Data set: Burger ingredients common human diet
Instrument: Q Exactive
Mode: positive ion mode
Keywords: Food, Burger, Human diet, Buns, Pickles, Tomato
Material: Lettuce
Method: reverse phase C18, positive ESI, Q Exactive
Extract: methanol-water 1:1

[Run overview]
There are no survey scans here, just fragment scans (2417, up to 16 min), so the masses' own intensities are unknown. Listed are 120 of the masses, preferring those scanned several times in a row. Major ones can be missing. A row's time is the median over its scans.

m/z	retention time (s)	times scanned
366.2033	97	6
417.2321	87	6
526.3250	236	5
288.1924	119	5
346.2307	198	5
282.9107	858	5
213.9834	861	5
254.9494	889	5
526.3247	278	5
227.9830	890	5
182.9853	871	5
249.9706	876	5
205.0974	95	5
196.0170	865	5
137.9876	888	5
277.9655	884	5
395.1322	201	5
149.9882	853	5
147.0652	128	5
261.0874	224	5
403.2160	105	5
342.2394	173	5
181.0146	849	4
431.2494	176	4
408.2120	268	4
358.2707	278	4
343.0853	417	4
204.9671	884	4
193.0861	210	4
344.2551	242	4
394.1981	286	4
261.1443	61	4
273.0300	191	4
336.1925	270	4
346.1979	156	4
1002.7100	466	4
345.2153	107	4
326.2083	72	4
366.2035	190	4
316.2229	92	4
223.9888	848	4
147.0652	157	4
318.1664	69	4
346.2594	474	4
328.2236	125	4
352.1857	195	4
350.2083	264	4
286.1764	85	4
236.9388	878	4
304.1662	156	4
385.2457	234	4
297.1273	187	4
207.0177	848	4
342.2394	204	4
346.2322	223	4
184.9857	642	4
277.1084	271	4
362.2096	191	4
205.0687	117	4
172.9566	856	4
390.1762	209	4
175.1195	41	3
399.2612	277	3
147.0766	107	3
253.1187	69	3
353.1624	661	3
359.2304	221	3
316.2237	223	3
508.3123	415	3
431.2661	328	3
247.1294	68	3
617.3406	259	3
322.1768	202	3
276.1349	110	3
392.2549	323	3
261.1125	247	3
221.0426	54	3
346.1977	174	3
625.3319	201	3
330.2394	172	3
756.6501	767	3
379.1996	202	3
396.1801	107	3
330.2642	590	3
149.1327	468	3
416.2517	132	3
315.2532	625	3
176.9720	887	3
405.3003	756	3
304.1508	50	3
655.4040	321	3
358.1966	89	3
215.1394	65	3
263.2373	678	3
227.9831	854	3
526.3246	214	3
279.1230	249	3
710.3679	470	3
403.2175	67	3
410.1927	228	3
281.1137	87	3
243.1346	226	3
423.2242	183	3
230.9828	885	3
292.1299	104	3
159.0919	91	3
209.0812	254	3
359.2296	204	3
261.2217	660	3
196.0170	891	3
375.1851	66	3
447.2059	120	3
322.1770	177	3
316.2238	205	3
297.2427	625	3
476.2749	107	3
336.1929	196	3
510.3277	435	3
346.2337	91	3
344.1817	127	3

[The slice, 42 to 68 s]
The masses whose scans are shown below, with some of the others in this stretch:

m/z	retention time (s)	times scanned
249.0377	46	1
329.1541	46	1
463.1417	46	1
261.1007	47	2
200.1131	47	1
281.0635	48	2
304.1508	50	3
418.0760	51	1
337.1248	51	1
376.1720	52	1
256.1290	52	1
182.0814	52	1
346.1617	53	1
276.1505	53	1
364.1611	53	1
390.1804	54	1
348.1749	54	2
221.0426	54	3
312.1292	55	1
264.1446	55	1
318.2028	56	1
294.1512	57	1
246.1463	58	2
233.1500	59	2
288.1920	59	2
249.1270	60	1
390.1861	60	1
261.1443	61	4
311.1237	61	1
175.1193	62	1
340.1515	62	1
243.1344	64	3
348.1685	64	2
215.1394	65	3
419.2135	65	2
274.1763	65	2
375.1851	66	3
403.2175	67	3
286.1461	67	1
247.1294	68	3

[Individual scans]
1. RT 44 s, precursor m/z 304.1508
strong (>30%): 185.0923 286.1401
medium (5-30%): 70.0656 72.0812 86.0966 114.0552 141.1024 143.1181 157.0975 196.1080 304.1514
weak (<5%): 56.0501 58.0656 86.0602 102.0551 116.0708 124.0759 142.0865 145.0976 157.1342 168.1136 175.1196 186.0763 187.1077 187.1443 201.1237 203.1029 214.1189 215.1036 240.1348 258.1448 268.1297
[M+H]+ of C12H21N3O6, probably Nicotianamine, NC(CCNC(CCN1CCC1C(=O)O)C(=O)O)C(=O)O. Class: Carboxylic acids and derivatives.
Fragment ions: 304.1514 C12H22N3O6+ precursor; 286.1401 C12H20N3O5+; 240.1348 C11H18N3O3+; 196.1080 C9H14N3O2+; 187.1443 C9H19N2O2+; 187.1077 C8H15N2O3+; 185.0923 C8H13N2O3+; 157.0975 C7H13N2O2+; 143.1181 C7H15N2O+; 142.0865 C7H12NO2+; 141.1024 C7H13N2O+; 116.0708 C5H10NO2+ (piece *CN1CCC1C(=O)O); 114.0552 C5H8NO2+ (piece *CN1CCC1C(=O)O); 86.0966 C5H12N+; 72.0812 C4H10N+; 70.0656 C4H8N+
Chance of each structure for C12H21N3O6 [M+H]+: Nicotianamine, NC(CCNC(CCN1CCC1C(=O)O)C(=O)O)C(=O)O: 74%; other: 26%

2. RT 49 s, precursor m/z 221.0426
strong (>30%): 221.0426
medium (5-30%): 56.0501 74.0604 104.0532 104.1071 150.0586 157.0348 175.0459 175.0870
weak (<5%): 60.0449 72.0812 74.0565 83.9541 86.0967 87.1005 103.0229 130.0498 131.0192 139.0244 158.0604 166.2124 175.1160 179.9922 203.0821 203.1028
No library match. Formula: undetermined. Low-mass fragments fit 130.0498 C5H8NO3+, 74.0604 C3H8NO+, 72.0812 C4H10N+, 60.0449 C2H6NO+, 56.0501 C3H6N+.

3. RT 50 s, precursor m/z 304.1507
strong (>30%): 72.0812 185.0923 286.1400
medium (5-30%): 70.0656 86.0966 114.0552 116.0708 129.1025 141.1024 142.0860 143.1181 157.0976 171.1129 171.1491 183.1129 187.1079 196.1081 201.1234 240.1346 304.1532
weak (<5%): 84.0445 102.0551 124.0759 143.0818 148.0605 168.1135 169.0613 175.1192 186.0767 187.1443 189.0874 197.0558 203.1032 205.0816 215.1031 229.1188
C12H22N3O6+; most likely C12H21N3O6 as [M+H]+. No structure assigned.
Fragment ions: 304.1532 C12H22N3O6+ precursor; 286.1400 C12H20N3O5+; 240.1346 C11H18N3O3+; 215.1031 C9H15N2O4+; 201.1234 C9H17N2O3+; 196.1081 C9H14N3O2+; 187.1079 C8H15N2O3+; 185.0923 C8H13N2O3+; 183.1129 C9H15N2O2+; 171.1491 C9H19N2O+; 171.1129 C8H15N2O2+; 157.0976 C7H13N2O2+; 143.1181 C7H15N2O+; 142.0860 C7H12NO2+; 141.1024 C7H13N2O+; 129.1025 C6H13N2O+; 116.0708 C5H10NO2+; 114.0552 C5H8NO2+; 86.0966 C5H12N+; 72.0812 C4H10N+; 70.0656 C4H8N+
Chance of each structure for C12H21N3O6 [M+H]+: Nicotianamine, NC(CCNC(CCN1CCC1C(=O)O)C(=O)O)C(=O)O: 48%; other: 52%

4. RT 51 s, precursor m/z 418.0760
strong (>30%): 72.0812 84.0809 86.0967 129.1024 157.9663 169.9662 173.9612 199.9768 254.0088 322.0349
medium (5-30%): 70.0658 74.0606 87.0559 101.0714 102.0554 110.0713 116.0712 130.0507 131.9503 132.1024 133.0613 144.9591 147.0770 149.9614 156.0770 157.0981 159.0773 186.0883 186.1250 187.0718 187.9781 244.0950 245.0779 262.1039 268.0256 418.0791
Reads as iron adduct ion (FeC12H26O12+). A better scan would help confirm this.

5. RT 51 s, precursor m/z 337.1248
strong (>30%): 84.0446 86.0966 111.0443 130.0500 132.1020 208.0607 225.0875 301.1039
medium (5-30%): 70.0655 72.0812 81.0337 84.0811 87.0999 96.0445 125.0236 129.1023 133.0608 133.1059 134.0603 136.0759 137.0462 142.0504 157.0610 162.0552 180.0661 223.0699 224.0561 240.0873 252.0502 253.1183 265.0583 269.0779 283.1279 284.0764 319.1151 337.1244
C12H21N2O9+; most likely C12H20N2O9 as [M+H]+. No structure assigned. Class: Carboxylic acids and derivatives.
Fragment ions: 337.1244 C12H21N2O9+ precursor; 319.1151 C12H19N2O8+; 301.1039 C12H17N2O7+; 284.0764 C12H14NO7+; 269.0779 C11H13N2O6+; 265.0583 C12H11NO6+•; 252.0502 C11H10NO6+; 240.0873 C11H14NO5+; 225.0875 C10H13N2O4+; 224.0561 C10H10NO5+; 208.0607 C10H10NO4+; 180.0661 C9H10NO3+; 162.0552 C9H8NO2+; 157.0610 C6H9N2O3+; 142.0504 C6H8NO3+; 136.0759 C8H10NO+; 134.0603 C8H8NO+; 133.0608 C4H9N2O3+; 132.1020 C6H14NO2+; 130.0500 C5H8NO3+; 129.1023 C6H13N2O+; 125.0236 C6H5O3+; 111.0443 C6H7O2+; 96.0445 C5H6NO+; 86.0966 C5H12N+; 84.0811 C5H10N+; 84.0446 C4H6NO+; 81.0337 C5H5O+; 72.0812 C4H10N+; 70.0655 C4H8N+

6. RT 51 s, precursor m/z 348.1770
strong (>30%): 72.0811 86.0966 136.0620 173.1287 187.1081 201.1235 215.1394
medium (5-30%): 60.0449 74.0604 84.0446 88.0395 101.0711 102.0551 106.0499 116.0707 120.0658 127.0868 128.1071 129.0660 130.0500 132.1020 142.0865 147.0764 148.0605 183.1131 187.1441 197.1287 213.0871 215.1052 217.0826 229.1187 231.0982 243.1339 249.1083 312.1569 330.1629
C14H26N3O7+; most likely C14H25N3O7 as [M+H]+. No structure assigned. Class: Polypeptides.
Fragment ions: 312.1569 C14H22N3O5+; 249.1083 C9H17N2O6+; 243.1339 C11H19N2O4+; 231.0982 C9H15N2O5+; 229.1187 C10H17N2O4+; 217.0826 C8H13N2O5+; 215.1394 C10H19N2O3+; 213.0871 C9H13N2O4+; 201.1235 C9H17N2O3+; 197.1287 C10H17N2O2+; 187.1441 C9H19N2O2+; 187.1081 C8H15N2O3+; 183.1131 C9H15N2O2+; 173.1287 C8H17N2O2+; 148.0605 C5H10NO4+; 147.0764 C5H11N2O3+; 142.0865 C7H12NO2+; 132.1020 C6H14NO2+; 130.0500 C5H8NO3+; 129.0660 C5H9N2O2+; 128.1071 C7H14NO+; 127.0868 C6H11N2O+; 120.0658 C4H10NO3+; 116.0707 C5H10NO2+; 106.0499 C3H8NO3+; 102.0551 C4H8NO2+; 101.0711 C4H9N2O+; 88.0395 C3H6NO2+; 86.0966 C5H12N+; 84.0446 C4H6NO+; 74.0604 C3H8NO+; 72.0811 C4H10N+; 60.0449 C2H6NO+
Chance of each structure for C14H25N3O7 [M+H]+: Leu-Ser-Glu, CC(C)CC(N)C(=O)NC(CO)C(=O)NC(CCC(=O)O)C(=O)O: 14%; other: 86%

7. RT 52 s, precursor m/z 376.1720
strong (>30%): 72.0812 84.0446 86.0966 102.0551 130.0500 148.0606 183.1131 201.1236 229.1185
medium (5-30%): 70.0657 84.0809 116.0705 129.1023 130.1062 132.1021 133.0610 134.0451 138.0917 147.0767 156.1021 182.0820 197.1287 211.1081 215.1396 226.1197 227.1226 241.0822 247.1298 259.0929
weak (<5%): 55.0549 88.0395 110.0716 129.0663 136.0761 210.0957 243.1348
[M+H]+ of C15H25N3O8; a weak lead is Glu-Val-Glu, CC(C)C(NC(=O)C(N)CCC(=O)O)C(=O)NC(CCC(=O)O)C(=O)O or something close to it. Class: Polypeptides.
Fragment ions: 259.0929 C10H15N2O6+; 247.1298 C10H19N2O5+; 241.0822 C10H13N2O5+; 229.1185 C10H17N2O4+; 226.1197 C10H16N3O3+; 215.1396 C10H19N2O3+; 211.1081 C10H15N2O3+; 201.1236 C9H17N2O3+; 197.1287 C10H17N2O2+; 183.1131 C9H15N2O2+; 182.0820 C9H12NO3+; 156.1021 C8H14NO2+; 148.0606 C5H10NO4+; 147.0767 C5H11N2O3+; 138.0917 C8H12NO+; 136.0761 C8H10NO+; 134.0451 C4H8NO4+; 133.0610 C4H9N2O3+; 132.1021 C6H14NO2+; 130.0500 C5H8NO3+; 129.1023 C6H13N2O+; 129.0663 C5H9N2O2+; 116.0705 C5H10NO2+; 110.0716 C5H8N3+; 102.0551 C4H8NO2+; 88.0395 C3H6NO2+; 86.0966 C5H12N+; 84.0809 C5H10N+; 84.0446 C4H6NO+; 72.0812 C4H10N+; 70.0657 C4H8N+; 55.0549 C4H7+

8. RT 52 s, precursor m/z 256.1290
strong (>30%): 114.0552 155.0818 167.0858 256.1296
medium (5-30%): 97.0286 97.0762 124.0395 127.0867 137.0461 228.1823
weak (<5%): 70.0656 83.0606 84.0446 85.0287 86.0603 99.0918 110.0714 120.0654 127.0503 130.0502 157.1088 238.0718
Composition C11H18N3O4+; not identified further. Class: Carboxylic acids and derivatives.
Fragment ions: 256.1296 C11H18N3O4+ precursor; 155.0818 C7H11N2O2+; 127.0867 C6H11N2O+; 127.0503 C5H7N2O2+; 124.0395 C6H6NO2+; 114.0552 C5H8NO2+; 97.0762 C5H9N2+; 97.0286 C5H5O2+; 83.0606 C4H7N2+

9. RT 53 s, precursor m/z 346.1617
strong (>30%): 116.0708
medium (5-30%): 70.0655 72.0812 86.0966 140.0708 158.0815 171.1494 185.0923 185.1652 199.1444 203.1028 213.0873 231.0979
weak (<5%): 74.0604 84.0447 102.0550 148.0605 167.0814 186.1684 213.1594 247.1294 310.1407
[M+H]+ of C14H23N3O7; a weak lead is Glu-Thr-Pro, CC(O)C(NC(=O)C(N)CCC(=O)O)C(=O)N1CCCC1C(=O)O or something close to it. Class: Carboxylic acids and derivatives.
Fragment ions: 231.0979 C9H15N2O5+; 213.0873 C9H13N2O4+; 203.1028 C8H15N2O4+; 199.1444 C10H19N2O2+; 185.1652 C10H21N2O+; 185.0923 C8H13N2O3+; 171.1494 C9H19N2O+; 158.0815 C7H12NO3+; 148.0605 C5H10NO4+; 140.0708 C7H10NO2+; 116.0708 C5H10NO2+; 86.0966 C5H12N+; 74.0604 C3H8NO+; 72.0812 C4H10N+; 70.0655 C4H8N+

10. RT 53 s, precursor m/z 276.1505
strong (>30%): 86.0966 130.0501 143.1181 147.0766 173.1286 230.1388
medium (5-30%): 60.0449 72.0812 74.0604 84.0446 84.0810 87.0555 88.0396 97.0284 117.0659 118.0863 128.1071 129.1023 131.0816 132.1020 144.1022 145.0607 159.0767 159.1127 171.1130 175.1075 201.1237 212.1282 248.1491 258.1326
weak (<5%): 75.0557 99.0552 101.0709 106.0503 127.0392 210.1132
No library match. Formula: undetermined. Low-mass fragments fit 173.1286 C8H17N2O2+, 171.1130 C8H15N2O2+, 159.1127 C7H15N2O2+, 143.1181 C7H15N2O+, 131.0816 C5H11N2O2+, 129.1023 C6H13N2O+, 117.0659 C4H9N2O2+, 87.0555 C3H7N2O+, 86.0966 C5H12N+, 84.0810 C5H10N+, 74.0604 C3H8NO+, 72.0812 C4H10N+, 60.0449 C2H6NO+.

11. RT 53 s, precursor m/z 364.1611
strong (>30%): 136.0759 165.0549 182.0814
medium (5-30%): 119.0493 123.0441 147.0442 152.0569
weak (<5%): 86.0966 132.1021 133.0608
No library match. Formula: undetermined. Low-mass fragments fit 136.0759 C8H10NO+, 123.0441 C7H7O2+.

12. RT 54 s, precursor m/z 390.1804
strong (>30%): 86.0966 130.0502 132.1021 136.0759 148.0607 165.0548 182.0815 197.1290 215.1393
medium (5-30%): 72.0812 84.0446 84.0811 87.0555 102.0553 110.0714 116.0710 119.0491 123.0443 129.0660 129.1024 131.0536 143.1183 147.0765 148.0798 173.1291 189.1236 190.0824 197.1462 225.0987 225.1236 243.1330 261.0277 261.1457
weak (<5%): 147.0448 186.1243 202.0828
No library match. Formula: undetermined. Low-mass fragments fit 173.1291 C8H17N2O2+, 148.0607 C5H10NO4+, 147.0765 C5H11N2O3+, 143.1183 C7H15N2O+, 136.0759 C8H10NO+, 132.1021 C6H14NO2+, 130.0502 C5H8NO3+, 129.1024 C6H13N2O+, 129.0660 C5H9N2O2+, 123.0443 C7H7O2+, 116.0710 C5H10NO2+, 110.0714 C5H8N3+, 102.0553 C4H8NO2+, 87.0555 C3H7N2O+, 86.0966 C5H12N+, 84.0811 C5H10N+, 84.0446 C4H6NO+, 72.0812 C4H10N+.

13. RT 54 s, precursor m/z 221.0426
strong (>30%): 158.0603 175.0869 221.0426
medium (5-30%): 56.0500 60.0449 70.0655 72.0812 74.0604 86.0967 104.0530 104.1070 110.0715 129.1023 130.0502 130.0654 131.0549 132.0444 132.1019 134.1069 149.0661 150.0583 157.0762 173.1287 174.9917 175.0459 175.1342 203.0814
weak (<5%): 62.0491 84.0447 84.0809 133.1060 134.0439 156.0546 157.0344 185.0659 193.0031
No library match. Formula: undetermined. Low-mass fragments fit 130.0502 C5H8NO3+, 110.0715 C5H8N3+, 84.0447 C4H6NO+, 74.0604 C3H8NO+, 72.0812 C4H10N+, 70.0655 C4H8N+, 60.0449 C2H6NO+, 56.0500 C3H6N+.

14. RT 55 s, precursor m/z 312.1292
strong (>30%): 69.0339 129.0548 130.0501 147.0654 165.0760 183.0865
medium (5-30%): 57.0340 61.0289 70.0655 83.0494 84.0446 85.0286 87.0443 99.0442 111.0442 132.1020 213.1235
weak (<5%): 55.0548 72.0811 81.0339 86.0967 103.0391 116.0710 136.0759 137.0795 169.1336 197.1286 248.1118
Tentatively NC(CCC(=O)OCC(O)C(O)C(O)C(O)CO)C(=O)O (C11H21NO9, [M+H]+). Class: Carboxylic acids and derivatives.
Fragment ions: 183.0865 C6H15O6+; 165.0760 C6H13O5+; 147.0654 C6H11O4+; 136.0759 C8H10NO+; 132.1020 C6H14NO2+; 130.0501 C5H8NO3+; 129.0548 C6H9O3+; 111.0442 C6H7O2+; 103.0391 C4H7O3+; 99.0442 C5H7O2+; 87.0443 C4H7O2+; 86.0967 C5H12N+; 85.0286 C4H5O2+; 84.0446 C4H6NO+; 83.0494 C5H7O+; 70.0655 C4H8N+; 69.0339 C4H5O+; 61.0289 C2H5O2+; 57.0340 C3H5O+
Chance of each structure for C11H21NO9 [M+H]+: NC(CCC(=O)OCC(O)C(O)C(O)C(O)CO)C(=O)O: 62%; other: 38%

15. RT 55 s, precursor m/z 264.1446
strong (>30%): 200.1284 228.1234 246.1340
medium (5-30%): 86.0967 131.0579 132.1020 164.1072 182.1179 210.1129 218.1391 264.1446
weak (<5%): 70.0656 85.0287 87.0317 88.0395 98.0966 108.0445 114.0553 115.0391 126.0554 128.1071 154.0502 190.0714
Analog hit: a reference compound | CC(C)CC(NC(C=O)C(O)C(O)C(O)CO)C(=O)O | [M+H]+ | delta -30.0106 | -CH2O. Likely C11H21NO6, observed as [M+H]+. The scaffold is a hypothesis.
Fragment ions: 264.1446 C11H22NO6+ precursor; 246.1340 C11H20NO5+; 228.1234 C11H18NO4+; 218.1391 C10H20NO4+; 210.1129 C11H16NO3+; 200.1284 C10H18NO3+; 190.0714 C7H12NO5+; 182.1179 C10H16NO2+; 164.1072 C10H14NO+; 132.1020 C6H14NO2+; 128.1071 C7H14NO+; 126.0554 C6H8NO2+; 114.0553 C5H8NO2+; 98.0966 C6H12N+; 88.0395 C3H6NO2+; 86.0967 C5H12N+; 85.0287 C4H5O2+

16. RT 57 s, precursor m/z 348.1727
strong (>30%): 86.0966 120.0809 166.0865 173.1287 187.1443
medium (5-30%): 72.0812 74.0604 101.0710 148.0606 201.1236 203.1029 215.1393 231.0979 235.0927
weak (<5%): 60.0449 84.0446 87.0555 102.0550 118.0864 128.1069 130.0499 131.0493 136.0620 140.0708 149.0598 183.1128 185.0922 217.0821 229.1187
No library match. Formula: undetermined. Low-mass fragments fit 173.1287 C8H17N2O2+, 148.0606 C5H10NO4+, 120.0809 C8H10N+, 101.0710 C4H9N2O+, 86.0966 C5H12N+, 74.0604 C3H8NO+, 72.0812 C4H10N+.

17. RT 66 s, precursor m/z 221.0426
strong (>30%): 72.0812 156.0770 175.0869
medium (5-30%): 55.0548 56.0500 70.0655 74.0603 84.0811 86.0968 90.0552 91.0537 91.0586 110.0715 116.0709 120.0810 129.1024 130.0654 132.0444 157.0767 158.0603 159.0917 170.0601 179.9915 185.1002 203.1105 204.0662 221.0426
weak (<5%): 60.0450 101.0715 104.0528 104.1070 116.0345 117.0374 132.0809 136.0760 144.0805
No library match. Formula: undetermined. Low-mass fragments fit 156.0770 C6H10N3O2+, 116.0709 C5H10NO2+, 110.0715 C5H8N3+, 90.0552 C3H8NO2+, 74.0603 C3H8NO+, 72.0812 C4H10N+, 70.0655 C4H8N+, 56.0500 C3H6N+, 55.0548 C4H7+.

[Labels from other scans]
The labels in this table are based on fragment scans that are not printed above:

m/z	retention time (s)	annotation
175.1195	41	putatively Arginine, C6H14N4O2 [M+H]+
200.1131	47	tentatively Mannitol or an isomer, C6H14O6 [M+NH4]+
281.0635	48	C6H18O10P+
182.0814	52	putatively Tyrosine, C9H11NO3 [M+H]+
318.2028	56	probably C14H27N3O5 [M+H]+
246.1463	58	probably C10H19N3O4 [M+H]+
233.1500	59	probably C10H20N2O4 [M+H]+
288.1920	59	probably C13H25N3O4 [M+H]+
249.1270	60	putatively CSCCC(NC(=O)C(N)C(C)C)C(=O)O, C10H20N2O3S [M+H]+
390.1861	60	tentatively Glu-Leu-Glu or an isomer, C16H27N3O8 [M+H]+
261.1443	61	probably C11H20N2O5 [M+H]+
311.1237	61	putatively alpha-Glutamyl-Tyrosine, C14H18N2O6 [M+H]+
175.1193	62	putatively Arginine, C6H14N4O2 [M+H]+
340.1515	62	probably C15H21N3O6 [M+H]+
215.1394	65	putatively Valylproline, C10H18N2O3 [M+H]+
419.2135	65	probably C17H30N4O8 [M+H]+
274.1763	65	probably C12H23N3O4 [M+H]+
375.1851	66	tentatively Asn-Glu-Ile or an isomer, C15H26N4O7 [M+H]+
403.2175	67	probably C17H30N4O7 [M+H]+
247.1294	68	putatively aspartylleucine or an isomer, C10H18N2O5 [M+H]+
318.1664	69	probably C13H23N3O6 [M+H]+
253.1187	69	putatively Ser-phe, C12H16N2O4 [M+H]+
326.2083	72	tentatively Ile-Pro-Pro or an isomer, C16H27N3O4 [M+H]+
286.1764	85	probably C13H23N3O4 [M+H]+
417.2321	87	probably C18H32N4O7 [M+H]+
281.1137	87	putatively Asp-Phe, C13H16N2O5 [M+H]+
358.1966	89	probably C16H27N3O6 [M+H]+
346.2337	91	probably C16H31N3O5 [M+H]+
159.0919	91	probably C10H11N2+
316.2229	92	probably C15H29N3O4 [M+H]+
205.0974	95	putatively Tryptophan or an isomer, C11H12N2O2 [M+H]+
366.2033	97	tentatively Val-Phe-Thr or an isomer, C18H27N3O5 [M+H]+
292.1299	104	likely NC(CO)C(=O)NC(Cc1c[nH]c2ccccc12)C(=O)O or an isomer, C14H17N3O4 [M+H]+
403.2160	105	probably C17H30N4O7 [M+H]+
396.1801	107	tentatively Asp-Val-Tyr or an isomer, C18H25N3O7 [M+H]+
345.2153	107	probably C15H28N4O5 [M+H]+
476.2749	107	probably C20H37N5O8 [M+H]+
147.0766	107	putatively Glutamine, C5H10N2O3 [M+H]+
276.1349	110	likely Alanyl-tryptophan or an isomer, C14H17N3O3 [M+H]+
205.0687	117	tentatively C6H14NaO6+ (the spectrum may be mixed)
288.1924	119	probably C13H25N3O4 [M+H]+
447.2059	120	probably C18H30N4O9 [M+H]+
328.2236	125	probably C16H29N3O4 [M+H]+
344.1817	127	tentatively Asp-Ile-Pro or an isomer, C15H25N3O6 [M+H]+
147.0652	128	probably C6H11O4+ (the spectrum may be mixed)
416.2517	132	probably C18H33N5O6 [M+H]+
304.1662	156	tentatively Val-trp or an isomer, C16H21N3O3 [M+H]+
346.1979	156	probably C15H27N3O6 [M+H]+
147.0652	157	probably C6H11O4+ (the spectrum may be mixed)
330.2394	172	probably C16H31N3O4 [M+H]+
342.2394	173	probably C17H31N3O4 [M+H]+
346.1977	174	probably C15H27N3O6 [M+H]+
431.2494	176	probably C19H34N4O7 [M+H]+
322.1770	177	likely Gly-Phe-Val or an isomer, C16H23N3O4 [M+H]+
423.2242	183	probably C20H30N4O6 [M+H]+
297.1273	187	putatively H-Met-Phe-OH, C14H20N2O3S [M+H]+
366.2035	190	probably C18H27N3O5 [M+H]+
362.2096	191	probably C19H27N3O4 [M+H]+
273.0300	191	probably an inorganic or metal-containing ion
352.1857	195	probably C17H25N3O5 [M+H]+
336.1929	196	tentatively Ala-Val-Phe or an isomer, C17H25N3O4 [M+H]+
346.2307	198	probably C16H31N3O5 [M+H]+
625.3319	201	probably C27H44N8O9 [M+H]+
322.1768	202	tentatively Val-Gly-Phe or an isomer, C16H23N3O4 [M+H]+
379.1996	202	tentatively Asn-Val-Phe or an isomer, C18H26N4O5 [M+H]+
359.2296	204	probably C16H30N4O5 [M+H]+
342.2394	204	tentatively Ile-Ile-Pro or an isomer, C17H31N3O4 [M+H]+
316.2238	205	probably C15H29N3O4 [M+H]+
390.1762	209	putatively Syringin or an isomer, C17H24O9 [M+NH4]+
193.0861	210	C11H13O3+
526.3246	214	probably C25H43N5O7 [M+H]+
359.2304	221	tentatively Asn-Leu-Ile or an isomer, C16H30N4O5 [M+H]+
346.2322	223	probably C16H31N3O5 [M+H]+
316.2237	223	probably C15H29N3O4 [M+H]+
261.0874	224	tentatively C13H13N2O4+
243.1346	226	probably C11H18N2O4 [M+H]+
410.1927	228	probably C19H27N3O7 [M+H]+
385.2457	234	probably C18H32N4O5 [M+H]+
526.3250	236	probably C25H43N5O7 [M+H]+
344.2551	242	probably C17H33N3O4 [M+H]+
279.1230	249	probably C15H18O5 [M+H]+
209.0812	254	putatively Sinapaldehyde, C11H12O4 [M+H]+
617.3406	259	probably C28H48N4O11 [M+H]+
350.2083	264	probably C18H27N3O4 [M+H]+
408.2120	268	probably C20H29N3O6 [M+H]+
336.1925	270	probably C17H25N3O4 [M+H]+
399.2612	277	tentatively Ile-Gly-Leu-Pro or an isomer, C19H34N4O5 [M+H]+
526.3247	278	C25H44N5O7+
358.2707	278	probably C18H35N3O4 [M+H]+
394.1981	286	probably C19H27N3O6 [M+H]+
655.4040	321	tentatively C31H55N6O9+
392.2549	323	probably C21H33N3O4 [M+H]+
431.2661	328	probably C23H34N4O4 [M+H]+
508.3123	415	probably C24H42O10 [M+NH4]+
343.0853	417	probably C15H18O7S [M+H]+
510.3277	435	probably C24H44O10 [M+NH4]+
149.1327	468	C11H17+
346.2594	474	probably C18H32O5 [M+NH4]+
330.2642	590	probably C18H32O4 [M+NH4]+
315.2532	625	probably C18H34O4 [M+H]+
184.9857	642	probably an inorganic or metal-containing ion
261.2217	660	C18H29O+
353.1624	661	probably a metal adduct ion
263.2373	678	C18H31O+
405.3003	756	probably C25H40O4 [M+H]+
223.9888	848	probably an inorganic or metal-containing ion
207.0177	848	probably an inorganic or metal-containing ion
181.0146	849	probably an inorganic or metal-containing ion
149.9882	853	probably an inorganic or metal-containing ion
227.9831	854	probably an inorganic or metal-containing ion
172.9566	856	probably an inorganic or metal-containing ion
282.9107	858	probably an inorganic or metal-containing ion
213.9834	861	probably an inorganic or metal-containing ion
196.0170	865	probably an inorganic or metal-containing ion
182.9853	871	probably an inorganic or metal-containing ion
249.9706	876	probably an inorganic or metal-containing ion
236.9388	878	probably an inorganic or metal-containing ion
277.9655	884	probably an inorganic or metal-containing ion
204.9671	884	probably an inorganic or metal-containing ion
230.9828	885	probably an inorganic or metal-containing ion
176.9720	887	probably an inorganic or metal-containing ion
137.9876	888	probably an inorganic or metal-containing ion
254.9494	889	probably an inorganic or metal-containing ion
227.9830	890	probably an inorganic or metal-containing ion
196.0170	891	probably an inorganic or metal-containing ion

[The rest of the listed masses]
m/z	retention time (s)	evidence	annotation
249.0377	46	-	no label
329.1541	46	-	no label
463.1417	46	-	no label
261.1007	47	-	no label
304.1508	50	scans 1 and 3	likely Nicotianamine, C12H21N3O6 [M+H]+
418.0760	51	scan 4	probably an iron adduct ion
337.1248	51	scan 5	probably C12H20N2O9 [M+H]+
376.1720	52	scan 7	tentatively Glu-Val-Glu or an isomer, C15H25N3O8 [M+H]+
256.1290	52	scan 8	C11H18N3O4+
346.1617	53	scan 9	tentatively Glu-Thr-Pro or an isomer, C14H23N3O7 [M+H]+
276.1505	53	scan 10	no label
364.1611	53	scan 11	no label
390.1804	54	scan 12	no label
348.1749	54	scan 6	probably C14H25N3O7 [M+H]+
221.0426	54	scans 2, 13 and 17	no label
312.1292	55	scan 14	tentatively NC(CCC(=O)OCC(O)C(O)C(O)C(O)CO)C(=O)O, C11H21NO9 [M+H]+
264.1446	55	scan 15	probably C11H21NO6 [M+H]+
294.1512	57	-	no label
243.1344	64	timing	probably [M+H-H2O]+ of the molecule that gives 261.1443 (C11H20N2O5)
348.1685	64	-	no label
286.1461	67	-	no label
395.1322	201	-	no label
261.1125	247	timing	probably [M+H-H2O]+ of the molecule that gives 279.1230 (C15H18O5)
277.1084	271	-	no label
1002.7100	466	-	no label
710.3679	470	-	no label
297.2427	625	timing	probably [M+H-H2O]+ of the molecule that gives 315.2532 (C18H34O4)
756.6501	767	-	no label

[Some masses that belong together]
- At 61 s, 2 masses probably come from one molecule, C11H20N2O5: 261.1443 [M+H]+ and 243.1344 [M+H-H2O]+.
- At 249 s, 2 masses probably come from one molecule, C15H18O5: 279.1230 [M+H]+ and 261.1125 [M+H-H2O]+.
- At 625 s, 2 masses probably come from one molecule, C18H34O4: 315.2532 [M+H]+ and 297.2427 [M+H-H2O]+.